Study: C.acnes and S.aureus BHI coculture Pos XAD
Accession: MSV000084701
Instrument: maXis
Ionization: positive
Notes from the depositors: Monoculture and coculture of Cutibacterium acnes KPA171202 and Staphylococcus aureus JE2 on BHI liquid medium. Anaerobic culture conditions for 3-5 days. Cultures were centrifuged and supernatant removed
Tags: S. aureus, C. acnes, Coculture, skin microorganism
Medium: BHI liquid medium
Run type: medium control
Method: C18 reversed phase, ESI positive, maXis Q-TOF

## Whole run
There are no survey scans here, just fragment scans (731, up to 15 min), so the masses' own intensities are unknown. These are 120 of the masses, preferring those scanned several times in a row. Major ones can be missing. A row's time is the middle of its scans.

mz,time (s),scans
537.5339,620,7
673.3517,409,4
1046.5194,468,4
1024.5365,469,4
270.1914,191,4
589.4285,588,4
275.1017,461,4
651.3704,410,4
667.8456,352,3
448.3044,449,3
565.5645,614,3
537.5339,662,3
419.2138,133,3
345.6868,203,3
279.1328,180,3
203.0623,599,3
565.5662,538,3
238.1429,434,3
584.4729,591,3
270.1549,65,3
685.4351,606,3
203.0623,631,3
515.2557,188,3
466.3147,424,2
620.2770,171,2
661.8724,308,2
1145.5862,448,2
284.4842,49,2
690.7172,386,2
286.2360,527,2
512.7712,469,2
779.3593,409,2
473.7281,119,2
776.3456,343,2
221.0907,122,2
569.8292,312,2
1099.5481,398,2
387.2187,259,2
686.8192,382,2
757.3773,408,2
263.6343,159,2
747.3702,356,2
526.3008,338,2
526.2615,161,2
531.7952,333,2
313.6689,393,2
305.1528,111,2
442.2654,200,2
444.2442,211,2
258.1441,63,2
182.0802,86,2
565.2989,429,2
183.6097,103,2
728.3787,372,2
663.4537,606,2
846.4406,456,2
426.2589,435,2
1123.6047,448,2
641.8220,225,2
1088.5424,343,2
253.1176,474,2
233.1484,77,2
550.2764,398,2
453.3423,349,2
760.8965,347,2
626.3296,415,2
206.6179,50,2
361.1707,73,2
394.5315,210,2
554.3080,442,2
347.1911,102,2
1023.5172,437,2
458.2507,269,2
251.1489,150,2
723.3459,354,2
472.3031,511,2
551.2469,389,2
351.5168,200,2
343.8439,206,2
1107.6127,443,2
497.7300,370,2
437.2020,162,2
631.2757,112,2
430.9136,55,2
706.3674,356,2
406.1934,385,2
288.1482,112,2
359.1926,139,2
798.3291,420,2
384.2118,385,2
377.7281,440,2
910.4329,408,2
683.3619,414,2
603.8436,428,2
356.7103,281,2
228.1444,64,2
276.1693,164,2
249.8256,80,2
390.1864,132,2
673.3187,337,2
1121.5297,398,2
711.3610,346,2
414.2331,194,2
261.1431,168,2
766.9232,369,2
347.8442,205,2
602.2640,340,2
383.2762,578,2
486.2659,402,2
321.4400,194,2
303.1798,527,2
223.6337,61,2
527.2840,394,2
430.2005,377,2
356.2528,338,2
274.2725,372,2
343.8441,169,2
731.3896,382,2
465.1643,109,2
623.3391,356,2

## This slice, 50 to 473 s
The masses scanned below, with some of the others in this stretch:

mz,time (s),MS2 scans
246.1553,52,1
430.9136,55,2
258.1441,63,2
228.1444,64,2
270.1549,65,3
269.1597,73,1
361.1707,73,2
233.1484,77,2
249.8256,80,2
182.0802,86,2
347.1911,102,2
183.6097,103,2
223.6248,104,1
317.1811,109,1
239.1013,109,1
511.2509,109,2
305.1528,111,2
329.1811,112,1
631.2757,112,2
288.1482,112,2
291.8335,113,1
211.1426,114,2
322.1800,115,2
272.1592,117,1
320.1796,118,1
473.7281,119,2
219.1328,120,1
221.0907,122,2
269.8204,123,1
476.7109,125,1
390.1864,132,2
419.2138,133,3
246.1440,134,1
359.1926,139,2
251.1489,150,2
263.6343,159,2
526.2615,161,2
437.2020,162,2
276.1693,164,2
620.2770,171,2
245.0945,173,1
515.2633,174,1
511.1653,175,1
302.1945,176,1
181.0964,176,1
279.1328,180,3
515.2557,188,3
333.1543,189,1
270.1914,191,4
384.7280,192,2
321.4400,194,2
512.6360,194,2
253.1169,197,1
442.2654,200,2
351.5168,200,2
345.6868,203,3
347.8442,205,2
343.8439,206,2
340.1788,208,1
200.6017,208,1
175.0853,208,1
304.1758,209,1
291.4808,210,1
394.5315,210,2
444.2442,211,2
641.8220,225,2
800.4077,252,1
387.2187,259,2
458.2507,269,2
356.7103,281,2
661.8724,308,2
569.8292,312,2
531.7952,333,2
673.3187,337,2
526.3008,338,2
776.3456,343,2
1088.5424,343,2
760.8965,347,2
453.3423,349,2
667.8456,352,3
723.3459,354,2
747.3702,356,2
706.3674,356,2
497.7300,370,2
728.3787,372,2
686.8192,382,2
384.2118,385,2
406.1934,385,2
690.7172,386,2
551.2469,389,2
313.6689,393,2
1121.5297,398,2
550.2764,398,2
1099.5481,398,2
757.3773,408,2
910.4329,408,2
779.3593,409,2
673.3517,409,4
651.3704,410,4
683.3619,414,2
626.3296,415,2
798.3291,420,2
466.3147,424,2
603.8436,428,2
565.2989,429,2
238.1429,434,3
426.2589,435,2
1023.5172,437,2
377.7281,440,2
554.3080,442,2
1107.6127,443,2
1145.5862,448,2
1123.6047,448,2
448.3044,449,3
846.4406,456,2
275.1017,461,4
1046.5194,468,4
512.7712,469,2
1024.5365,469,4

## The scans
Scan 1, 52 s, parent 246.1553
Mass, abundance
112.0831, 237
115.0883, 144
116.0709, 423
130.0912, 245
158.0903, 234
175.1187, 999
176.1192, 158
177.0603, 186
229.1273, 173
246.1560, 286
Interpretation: Best ion formula, uncertain: C9H20N5O3+.

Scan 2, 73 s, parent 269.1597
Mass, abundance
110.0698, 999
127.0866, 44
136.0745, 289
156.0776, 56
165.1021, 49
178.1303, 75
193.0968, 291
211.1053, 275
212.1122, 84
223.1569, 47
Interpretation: [M+H]+ of C12H20N4O3; a weak lead is Histidinyl-Isoleucine, CCC(C)C(NC(=O)C(N)Cc1c[nH]cn1)C(=O)O or something close to it. Estimated probability 0.54.
Peaks:
- 110.0698 C5H8N3+
- 127.0866 C6H11N2O+
- 136.0745 C8H10NO+
- 165.1021 C9H13N2O+
- 193.0968 C10H13N2O2+ (loss of C2H8N2O)
- 211.1053 C10H15N2O3+ (loss of C2H6N2)
Chance of each structure for C12H20N4O3 [M+H]+:
- 27% Histidinyl-Isoleucine, CCC(C)C(NC(=O)C(N)Cc1c[nH]cn1)C(=O)O
- 25% Histidinyl-Leucine, CC(C)CC(NC(=O)C(N)Cc1c[nH]cn1)C(=O)O
- 48% something else

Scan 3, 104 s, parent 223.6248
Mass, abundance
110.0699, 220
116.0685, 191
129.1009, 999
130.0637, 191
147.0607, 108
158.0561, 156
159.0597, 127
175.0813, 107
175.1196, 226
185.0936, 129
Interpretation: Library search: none. No formula scored well.

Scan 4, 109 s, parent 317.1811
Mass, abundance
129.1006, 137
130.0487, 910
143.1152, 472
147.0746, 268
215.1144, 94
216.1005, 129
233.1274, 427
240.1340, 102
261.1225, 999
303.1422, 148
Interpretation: C13H25N4O5+; most likely C13H24N4O5 as [M+H]+. No structure assigned.

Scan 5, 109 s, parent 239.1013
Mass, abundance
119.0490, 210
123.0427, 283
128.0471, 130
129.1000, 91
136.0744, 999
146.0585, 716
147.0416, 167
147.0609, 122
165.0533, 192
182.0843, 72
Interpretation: Likely Gly-Tyr, NCC(=O)NC(Cc1ccc(O)cc1)C(=O)O or a close isomer (C11H14N2O4, [M+H]+). Estimated probability 0.90.
Peaks:
- 119.0490 C8H7O+
- 123.0427 C7H7O2+
- 136.0744 C8H10NO+
- 146.0585 C9H8NO+ (loss of C2H7NO3)
- 165.0533 C9H9O3+ (loss of C2H6N2O)

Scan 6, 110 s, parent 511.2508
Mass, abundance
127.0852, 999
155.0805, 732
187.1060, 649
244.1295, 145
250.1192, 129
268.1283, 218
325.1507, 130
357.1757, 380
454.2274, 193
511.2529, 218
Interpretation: [M+H]+ of C22H34N6O8; a weak lead is CC(NC(=O)C1CCCN1C(=O)CNC(=O)C1CC(O)CN1C(=O)C1CCCN1C(=O)CN)C(=O)O or something close to it. Estimated probability 0.57. Class: Polypeptides.
Peaks:
- 127.0852 C6H11N2O+
- 155.0805 C7H11N2O2+
- 187.1060 C8H15N2O3+
- 268.1283 C12H18N3O4+
- 325.1507 C19H21N2O3+
- 454.2274 C20H32N5O7+ (loss of C2H3NO)
- 511.2529 C22H35N6O8+ precursor

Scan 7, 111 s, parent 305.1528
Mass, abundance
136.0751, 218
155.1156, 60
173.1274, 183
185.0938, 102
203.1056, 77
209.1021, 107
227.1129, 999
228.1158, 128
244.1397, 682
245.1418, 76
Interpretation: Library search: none. Formula candidates: C13H25N2O4S+, score 0.22.

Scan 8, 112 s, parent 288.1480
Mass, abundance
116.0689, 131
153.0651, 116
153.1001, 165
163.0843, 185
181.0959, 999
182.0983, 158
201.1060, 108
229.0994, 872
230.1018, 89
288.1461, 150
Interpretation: C11H22N5O2S+; most likely C11H21N5O2S as [M+H]+. No structure assigned. Estimated probability 0.90.
Peaks:
- 116.0689 C5H10NO2+
- 153.0651 C7H9N2O2+
- 153.1001 C6H11N5+•
- 181.0959 C9H13N2O2+
- 229.0994 C10H17N2O2S+ (loss of CH5N3)
- 288.1461 C11H22N5O2S+ precursor
Chance of each structure for C11H21N5O2S [M+H]+:
- 20% CSCCC1NC(=O)C(CCCNC(=N)N)NC1=O (in silico)
- 80% something else

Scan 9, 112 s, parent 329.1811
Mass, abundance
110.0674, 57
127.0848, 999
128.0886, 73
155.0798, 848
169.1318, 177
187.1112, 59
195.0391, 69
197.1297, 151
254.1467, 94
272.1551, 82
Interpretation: C14H25N4O5+; most likely C14H24N4O5 as [M+H]+. No structure assigned. A better scan would help confirm this. Estimated probability 0.77.
Peaks:
- 127.0848 C6H11N2O+
- 155.0798 C7H11N2O2+
- 169.1318 C9H17N2O+
- 254.1467 C12H20N3O3+ (loss of C2H5NO2)

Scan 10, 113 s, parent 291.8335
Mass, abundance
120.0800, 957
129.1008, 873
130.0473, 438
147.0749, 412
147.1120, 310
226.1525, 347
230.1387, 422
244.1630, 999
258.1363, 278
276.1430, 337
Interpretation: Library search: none. No formula scored well.

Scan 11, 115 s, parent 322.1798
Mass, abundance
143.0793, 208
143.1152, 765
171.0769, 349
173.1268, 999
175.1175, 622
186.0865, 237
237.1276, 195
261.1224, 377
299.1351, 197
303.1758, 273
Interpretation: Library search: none. No formula scored well.

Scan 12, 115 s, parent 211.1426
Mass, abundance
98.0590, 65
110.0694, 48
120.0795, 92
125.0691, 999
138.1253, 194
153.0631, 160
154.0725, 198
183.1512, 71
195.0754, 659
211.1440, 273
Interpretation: [M+H]+ of C11H18N2O2; a weak lead is Cyclo(proline-leucine), CC(C)CC1NC(=O)C2CCCN2C1=O or something close to it. Estimated probability 0.70.
Peaks:
- 98.0590 C5H8NO+
- 120.0795 C8H10N+ (loss of C3H9NO2)
- 125.0691 C6H9N2O+ (loss of C5H10O)
- 154.0725 C7H10N2O2+•
- 211.1440 C11H19N2O2+ precursor

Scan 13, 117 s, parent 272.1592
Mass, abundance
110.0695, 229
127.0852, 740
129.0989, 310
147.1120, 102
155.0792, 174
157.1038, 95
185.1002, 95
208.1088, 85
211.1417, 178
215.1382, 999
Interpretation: C12H22N3O4+; most likely C12H21N3O4 as [M+H]+. No structure assigned. Estimated probability 0.82.
Peaks:
- 110.0695 C5H8N3+
- 127.0852 C6H11N2O+
- 147.1120 C6H15N2O2+
- 211.1417 C11H19N2O2+ (loss of CH3NO2)
- 215.1382 C10H19N2O3+ (loss of C2H3NO)
Chance of each structure for C12H21N3O4 [M+H]+:
- 20% Gly-Pro-Val, CC(C)C(NC(=O)C1CCCN1C(=O)CN)C(=O)O
- 80% something else

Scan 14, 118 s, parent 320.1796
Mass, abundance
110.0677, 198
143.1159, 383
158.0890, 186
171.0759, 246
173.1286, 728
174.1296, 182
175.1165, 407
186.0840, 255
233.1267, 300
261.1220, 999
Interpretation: Best ion formula, uncertain: C13H26N3O6+. This spectrum alone may not be enough to confirm it.

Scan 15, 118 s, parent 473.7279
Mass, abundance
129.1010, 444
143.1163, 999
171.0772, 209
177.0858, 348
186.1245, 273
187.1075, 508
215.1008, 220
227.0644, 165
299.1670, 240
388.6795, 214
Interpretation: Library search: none. No formula scored well.

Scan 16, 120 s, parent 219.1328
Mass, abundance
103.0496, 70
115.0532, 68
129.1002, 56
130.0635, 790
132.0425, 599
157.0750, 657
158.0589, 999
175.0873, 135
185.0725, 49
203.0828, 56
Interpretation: The ion is C9H19N2O4+. Some main peaks are unassigned, so the spectrum may be mixed.

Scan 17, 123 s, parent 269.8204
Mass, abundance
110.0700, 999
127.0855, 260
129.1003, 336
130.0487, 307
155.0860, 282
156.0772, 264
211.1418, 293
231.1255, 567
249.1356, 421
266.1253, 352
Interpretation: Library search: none. No formula scored well.

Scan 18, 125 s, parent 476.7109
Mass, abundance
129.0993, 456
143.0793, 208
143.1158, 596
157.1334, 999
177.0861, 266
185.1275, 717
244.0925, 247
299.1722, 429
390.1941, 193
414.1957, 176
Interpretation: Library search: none. No formula scored well. By mass alone: 157.1334 C8H17N2O+.

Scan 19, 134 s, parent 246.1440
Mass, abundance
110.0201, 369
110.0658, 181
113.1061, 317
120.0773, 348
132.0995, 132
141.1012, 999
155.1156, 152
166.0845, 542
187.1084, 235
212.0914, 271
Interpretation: Best ion formula, uncertain: C10H20N3O4+. Estimated probability 0.60.
Peaks:
- 113.1061 C6H13N2+
- 141.1012 C7H13N2O+
- 166.0845 C9H12NO2+
Chance of each structure for C10H19N3O4 [M+H]+:
- 7% Asn-Leu, CC(C)CC(NC(=O)C(N)CC(N)=O)C(=O)O
- 6% Asparaginyl-Isoleucine, CCC(C)C(NC(=O)C(N)CC(N)=O)C(=O)O
- 87% something else

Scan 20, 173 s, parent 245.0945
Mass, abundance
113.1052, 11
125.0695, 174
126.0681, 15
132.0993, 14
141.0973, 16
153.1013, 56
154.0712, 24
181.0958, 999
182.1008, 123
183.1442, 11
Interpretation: [M+H]+ of C10H16N2O3S; a weak lead is Cyclo(L-Pro-OMet), C[S+]([O-])CCC1NC(=O)C2CCCN2C1=O or something close to it. Estimated probability 0.63.
Peaks:
- 125.0695 C6H9N2O+
- 153.1013 C8H13N2O+ (loss of C2H4O2S)
- 181.0958 C9H13N2O2+ (loss of CH4OS)

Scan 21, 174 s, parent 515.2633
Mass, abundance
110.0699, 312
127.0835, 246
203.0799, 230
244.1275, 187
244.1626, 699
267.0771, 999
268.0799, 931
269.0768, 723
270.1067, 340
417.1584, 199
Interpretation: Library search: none. No formula scored well. By mass alone: 110.0699 C5H8N3+. Often a marker: 110.0699 (histidine immonium); isomers are possible.

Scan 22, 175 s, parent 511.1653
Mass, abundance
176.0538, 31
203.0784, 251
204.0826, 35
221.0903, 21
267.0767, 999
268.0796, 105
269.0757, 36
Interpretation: Elutes with scan 20, and together they fit one molecule, C10H16N2O3S, as [M+H]+ there and [2M+Na]+ here. That would make the ion C20H32N4NaO6S2+.
Peaks:
- 203.0784 C9H12N2NaO2+

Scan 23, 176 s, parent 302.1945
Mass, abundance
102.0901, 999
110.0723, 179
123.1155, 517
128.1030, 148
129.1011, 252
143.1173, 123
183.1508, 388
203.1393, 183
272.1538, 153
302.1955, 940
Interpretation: Best ion formula, uncertain: C15H28NO5+. A better scan would help confirm this. Estimated probability 0.80.
Peaks:
- 102.0901 C5H12NO+
- 123.1155 C9H15+
- 302.1955 C15H28NO5+ precursor
Chance of each structure for C15H27NO5 [M+H]+:
- 10% CC1(C)CC(OC(=O)CCC(=O)O)CC(C)(C)N1CCO
- 8% CCON1C(C)(C)CC(OC(=O)CCC(=O)O)CC1(C)C
- 82% something else

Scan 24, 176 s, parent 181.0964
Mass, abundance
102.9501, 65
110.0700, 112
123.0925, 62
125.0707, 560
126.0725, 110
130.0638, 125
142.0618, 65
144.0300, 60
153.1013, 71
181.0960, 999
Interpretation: Best ion formula, uncertain: C9H13N2O2+.

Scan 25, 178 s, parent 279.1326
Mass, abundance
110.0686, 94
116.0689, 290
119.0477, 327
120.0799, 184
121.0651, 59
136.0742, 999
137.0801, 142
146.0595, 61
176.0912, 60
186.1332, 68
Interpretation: [M+H]+ of C14H18N2O4; a weak lead is tyrosyl-proline, NC(Cc1ccc(O)cc1)C(=O)N1CCCC1C(=O)O or something close to it. Estimated probability 0.66.
Peaks:
- 116.0689 C5H10NO2+
- 119.0477 C8H7O+
- 120.0799 C8H10N+
- 136.0742 C8H10NO+
- 146.0595 C9H8NO+
- 176.0912 C7H14NO4+
Chance of each structure for C14H18N2O4 [M+H]+:
- 49% tyrosyl-proline, NC(Cc1ccc(O)cc1)C(=O)N1CCCC1C(=O)O
- 51% something else

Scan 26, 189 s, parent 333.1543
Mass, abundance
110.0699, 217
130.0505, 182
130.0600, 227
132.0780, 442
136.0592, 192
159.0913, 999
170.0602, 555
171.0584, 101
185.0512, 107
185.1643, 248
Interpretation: Best ion formula, uncertain: C16H21N4O4+. Estimated probability 0.70.
Peaks:
- 110.0699 C5H8N3+
- 130.0600 C4H8N3O2+
- 136.0592 C4H10NO4+
- 159.0913 C10H11N2+
Chance of each structure for C16H20N4O4 [M+H]+:
- 20% tryptophylglutamine, NC(=O)CCC(NC(=O)C(N)Cc1c[nH]c2ccccc12)C(=O)O
- 9% Glutaminyl-tryptophan, NC(=O)CCC(N)C(=O)NC(Cc1c[nH]c2ccccc12)C(=O)O
- 4% NC(=O)C(N)CCC(=O)NC(Cc1c[nH]c2ccccc12)C(=O)O
- 67% something else

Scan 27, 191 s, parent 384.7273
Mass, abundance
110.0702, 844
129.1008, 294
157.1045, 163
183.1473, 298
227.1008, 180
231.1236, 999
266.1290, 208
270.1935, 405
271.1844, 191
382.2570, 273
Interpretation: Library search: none. No formula scored well. By mass alone: 110.0702 C5H8N3+. Often a marker: 110.0702 (histidine immonium); isomers are possible.

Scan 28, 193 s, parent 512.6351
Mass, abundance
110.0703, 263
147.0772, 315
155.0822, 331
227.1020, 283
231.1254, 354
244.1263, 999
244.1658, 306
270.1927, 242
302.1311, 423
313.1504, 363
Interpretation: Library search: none. No formula scored well.

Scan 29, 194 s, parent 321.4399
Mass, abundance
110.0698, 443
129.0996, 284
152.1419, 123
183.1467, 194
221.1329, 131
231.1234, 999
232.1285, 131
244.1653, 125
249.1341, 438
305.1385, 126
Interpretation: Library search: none. No formula scored well. By mass alone: 110.0698 C5H8N3+. Often a marker: 110.0698 (histidine immonium); isomers are possible.

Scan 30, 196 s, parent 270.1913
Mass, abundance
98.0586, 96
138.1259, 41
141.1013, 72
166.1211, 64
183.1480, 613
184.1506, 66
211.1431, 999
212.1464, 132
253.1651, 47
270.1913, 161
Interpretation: [M+H]+ of C12H23N5O2; a weak lead is cyclo(L-Leu-Arg), CC(C)CC1NC(=O)C(CCCNC(=N)N)NC1=O or something close to it. Estimated probability 0.51.
Peaks:
- 98.0586 C5H8NO+
- 138.1259 C9H16N+
- 141.1013 C7H13N2O+
- 166.1211 C10H16NO+
- 183.1480 C10H19N2O+ (loss of C2H5N3O)
- 211.1431 C11H19N2O2+ (loss of CH5N3)
- 253.1651 C12H21N4O2+ (loss of NH3)
- 270.1913 C12H24N5O2+ precursor
Chance of each structure for C12H23N5O2 [M+H]+:
- 36% cyclo(L-Leu-Arg), CC(C)CC1NC(=O)C(CCCNC(=N)N)NC1=O
- 8% CCC(C)C1NC(=O)C(CCCNC(=N)N)NC1=O (in silico)
- 56% something else

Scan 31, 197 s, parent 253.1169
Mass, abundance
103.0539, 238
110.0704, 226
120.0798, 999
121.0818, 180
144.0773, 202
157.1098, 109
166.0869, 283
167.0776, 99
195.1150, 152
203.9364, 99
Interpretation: C12H17N2O4+; most likely C12H16N2O4 as [M+H]+. No structure assigned. Estimated probability 0.86.
Peaks:
- 103.0539 C8H7+
- 120.0798 C8H10N+
Chance of each structure for C12H16N2O4 [M+H]+:
- 10% Ser-phe, NC(CO)C(=O)NC(Cc1ccccc1)C(=O)O
- 90% something else

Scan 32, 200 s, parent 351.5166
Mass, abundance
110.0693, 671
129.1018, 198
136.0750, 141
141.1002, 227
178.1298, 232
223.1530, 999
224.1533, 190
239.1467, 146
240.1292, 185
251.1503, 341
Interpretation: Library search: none. No formula scored well. By mass alone: 136.0750 C8H10NO+, 129.1018 C6H13N2O+.

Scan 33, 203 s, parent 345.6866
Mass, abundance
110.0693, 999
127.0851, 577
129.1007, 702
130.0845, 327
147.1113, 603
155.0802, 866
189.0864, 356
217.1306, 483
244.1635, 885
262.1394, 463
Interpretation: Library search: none. No formula scored well.

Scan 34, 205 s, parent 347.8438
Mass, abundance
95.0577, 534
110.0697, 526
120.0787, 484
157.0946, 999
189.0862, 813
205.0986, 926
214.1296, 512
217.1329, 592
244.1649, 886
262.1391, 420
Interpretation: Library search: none. No formula scored well. By mass alone: 110.0697 C5H8N3+. Often a marker: 110.0697 (histidine immonium); isomers are possible.

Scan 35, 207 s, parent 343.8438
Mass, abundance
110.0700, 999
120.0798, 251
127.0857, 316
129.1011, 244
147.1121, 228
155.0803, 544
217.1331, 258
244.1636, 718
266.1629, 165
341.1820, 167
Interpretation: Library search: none. No formula scored well. By mass alone: 120.0798 C8H10N+, 110.0700 C5H8N3+. Often a marker: 120.0798 (phenylalanine immonium), 110.0700 (histidine immonium); isomers are possible.

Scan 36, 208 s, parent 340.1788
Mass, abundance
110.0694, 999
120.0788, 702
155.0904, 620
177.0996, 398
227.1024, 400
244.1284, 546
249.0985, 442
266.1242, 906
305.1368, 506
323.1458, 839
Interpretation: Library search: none. No formula scored well.

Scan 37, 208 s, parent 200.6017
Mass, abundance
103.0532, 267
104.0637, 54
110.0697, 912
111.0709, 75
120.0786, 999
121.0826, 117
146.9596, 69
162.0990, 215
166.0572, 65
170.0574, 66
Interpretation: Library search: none. No formula scored well.

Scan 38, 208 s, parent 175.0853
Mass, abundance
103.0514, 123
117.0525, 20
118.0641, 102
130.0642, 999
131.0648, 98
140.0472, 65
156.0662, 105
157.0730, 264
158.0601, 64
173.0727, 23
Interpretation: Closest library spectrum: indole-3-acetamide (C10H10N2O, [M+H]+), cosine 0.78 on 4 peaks; too weak to name it. Formula candidates: C10H11N2O+, score 0.90. The first would be C10H10N2O as [M+H]+. Assuming C10H11N2O+: assigned ions: 130.0642 C9H8N+, 118.0641 C8H8N+. Losses from the precursor: H2O to 157.0730, CH3NO to 130.0642.

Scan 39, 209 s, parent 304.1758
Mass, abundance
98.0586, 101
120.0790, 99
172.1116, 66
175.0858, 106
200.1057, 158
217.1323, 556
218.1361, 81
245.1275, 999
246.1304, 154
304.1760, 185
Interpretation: Likely N=C(N)NCCCC1NC(=O)C(Cc2ccccc2)NC1=O or a close isomer (C15H21N5O2, [M+H]+). Estimated probability 0.75. Class: Carboxylic acids and derivatives.
Peaks:
- 98.0586 C5H8NO+
- 120.0790 C8H10N+
- 172.1116 C12H14N+
- 175.0858 C10H11N2O+
- 200.1057 C13H14NO+
- 217.1323 C13H17N2O+ (loss of C2H5N3O)
- 245.1275 C14H17N2O2+ (loss of CH5N3)
- 304.1760 C15H22N5O2+ precursor

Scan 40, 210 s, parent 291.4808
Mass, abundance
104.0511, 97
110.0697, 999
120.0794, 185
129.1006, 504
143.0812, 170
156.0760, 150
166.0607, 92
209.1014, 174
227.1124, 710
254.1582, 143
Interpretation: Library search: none. No formula scored well.

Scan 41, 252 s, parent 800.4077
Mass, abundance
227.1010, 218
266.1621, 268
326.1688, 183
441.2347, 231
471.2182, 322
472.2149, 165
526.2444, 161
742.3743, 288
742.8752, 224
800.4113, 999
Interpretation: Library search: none. No formula scored well.

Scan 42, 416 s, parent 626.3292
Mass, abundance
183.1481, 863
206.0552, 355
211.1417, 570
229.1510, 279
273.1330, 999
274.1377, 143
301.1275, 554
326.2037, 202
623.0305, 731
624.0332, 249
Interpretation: C31H44N7O7+; most likely C31H43N7O7 as [M+H]+. No structure assigned. Estimated probability 0.84.
Peaks:
- 183.1481 C10H19N2O+
- 206.0552 C9H8N3O3+
- 211.1417 C11H19N2O2+

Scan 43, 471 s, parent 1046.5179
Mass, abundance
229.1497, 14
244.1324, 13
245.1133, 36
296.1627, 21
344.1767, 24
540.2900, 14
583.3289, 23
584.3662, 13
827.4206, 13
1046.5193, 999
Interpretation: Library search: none. No formula scored well.

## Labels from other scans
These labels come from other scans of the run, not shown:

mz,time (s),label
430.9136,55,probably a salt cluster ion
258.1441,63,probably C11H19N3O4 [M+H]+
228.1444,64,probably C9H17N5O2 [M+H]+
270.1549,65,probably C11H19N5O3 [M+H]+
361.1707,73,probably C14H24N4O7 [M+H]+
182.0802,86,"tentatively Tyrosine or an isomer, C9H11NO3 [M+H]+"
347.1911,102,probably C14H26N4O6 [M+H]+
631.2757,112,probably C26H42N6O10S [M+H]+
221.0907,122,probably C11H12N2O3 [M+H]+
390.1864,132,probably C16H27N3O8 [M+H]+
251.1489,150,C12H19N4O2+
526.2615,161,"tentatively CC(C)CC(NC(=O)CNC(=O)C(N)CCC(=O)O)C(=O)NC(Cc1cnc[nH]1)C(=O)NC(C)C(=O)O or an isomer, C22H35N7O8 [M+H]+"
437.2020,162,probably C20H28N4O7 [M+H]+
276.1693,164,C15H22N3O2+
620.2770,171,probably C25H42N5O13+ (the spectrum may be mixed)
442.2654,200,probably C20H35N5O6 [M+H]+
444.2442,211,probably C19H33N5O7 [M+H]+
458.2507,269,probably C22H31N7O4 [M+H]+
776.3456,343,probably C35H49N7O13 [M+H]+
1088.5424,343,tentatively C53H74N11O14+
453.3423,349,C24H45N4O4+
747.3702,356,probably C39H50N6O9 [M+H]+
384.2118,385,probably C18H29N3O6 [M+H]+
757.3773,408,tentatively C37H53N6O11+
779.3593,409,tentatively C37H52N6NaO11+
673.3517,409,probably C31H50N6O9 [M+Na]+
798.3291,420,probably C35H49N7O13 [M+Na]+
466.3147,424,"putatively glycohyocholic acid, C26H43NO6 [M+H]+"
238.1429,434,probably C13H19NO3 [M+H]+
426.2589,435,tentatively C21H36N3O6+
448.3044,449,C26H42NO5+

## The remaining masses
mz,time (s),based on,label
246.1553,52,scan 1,tentatively C9H20N5O3+
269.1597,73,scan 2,"tentatively Histidinyl-Isoleucine or an isomer, C12H20N4O3 [M+H]+"
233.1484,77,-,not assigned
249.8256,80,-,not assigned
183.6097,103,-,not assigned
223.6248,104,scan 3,not assigned
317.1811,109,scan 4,probably C13H24N4O5 [M+H]+
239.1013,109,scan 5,"likely Gly-Tyr or an isomer, C11H14N2O4 [M+H]+"
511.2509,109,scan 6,"tentatively CC(NC(=O)C1CCCN1C(=O)CNC(=O)C1CC(O)CN1C(=O)C1CCCN1C(=O)CN)C(=O)O or an isomer, C22H34N6O8 [M+H]+"
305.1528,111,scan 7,not assigned
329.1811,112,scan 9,probably C14H24N4O5 [M+H]+
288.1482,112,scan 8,probably C11H21N5O2S [M+H]+
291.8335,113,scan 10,not assigned
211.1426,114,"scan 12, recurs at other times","tentatively Cyclo(proline-leucine) or an isomer, C11H18N2O2 [M+H]+ (perhaps background, or a peak's tail)"
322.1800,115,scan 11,not assigned
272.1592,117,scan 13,probably C12H21N3O4 [M+H]+
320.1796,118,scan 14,tentatively C13H26N3O6+
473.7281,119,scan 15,not assigned
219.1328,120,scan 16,probably C9H19N2O4+ (the spectrum may be mixed)
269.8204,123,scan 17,not assigned
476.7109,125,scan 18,not assigned
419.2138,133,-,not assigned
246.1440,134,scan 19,tentatively C10H20N3O4+
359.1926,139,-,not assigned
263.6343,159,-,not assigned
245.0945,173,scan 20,"tentatively Cyclo(L-Pro-OMet) or an isomer, C10H16N2O3S [M+H]+"
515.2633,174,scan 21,not assigned
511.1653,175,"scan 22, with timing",probably [2M+Na]+ of the molecule that gives 245.0945 (tentatively Cyclo(L-Pro-OMet) or an isomer)
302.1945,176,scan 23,tentatively C15H28NO5+
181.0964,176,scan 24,tentatively C9H13N2O2+
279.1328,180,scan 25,"tentatively tyrosyl-proline or an isomer, C14H18N2O4 [M+H]+"
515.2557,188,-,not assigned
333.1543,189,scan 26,tentatively C16H21N4O4+
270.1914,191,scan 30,"tentatively cyclo(L-Leu-Arg) or an isomer, C12H23N5O2 [M+H]+"
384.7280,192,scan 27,not assigned
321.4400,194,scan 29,not assigned
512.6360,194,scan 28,not assigned
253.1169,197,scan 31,probably C12H16N2O4 [M+H]+
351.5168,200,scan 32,not assigned
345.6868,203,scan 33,not assigned
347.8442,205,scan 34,not assigned
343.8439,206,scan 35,not assigned
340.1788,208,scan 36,not assigned
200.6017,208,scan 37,not assigned
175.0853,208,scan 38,not assigned
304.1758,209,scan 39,"likely N=C(N)NCCCC1NC(=O)C(Cc2ccccc2)NC1=O or an isomer, C15H21N5O2 [M+H]+"
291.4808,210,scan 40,not assigned
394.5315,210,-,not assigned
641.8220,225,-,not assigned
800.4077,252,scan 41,not assigned
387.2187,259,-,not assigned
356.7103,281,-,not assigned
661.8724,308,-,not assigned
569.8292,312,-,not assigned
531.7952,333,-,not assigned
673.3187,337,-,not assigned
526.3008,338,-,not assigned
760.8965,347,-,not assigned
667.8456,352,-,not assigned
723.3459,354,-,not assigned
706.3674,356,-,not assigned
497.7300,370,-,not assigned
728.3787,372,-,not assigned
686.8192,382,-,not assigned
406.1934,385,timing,probably [M+Na]+ of the molecule that gives 384.2118 (C18H29N3O6)
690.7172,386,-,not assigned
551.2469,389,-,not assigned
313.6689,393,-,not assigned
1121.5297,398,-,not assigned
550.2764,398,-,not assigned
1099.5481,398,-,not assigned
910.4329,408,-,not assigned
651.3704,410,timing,probably [M+H]+ of the molecule that gives 673.3517 (C31H50N6O9)
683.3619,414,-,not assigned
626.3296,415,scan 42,probably C31H43N7O7 [M+H]+
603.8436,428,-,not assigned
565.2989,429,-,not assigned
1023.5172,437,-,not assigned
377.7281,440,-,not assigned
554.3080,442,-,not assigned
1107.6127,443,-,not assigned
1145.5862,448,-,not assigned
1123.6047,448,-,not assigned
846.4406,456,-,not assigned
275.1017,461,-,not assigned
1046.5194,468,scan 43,not assigned
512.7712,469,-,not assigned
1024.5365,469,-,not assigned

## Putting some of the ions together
- At 173 s, 2 masses probably come from one molecule, tentatively Cyclo(L-Pro-OMet) or an isomer (C10H16N2O3S): 245.0945 [M+H]+ and 511.1653 [2M+Na]+.
- At 385 s, 2 masses probably come from one molecule, C18H29N3O6: 384.2118 [M+H]+ and 406.1934 [M+Na]+.
- At 409 s, 2 masses probably come from one molecule, C31H50N6O9: 673.3517 [M+Na]+ and 651.3704 [M+H]+.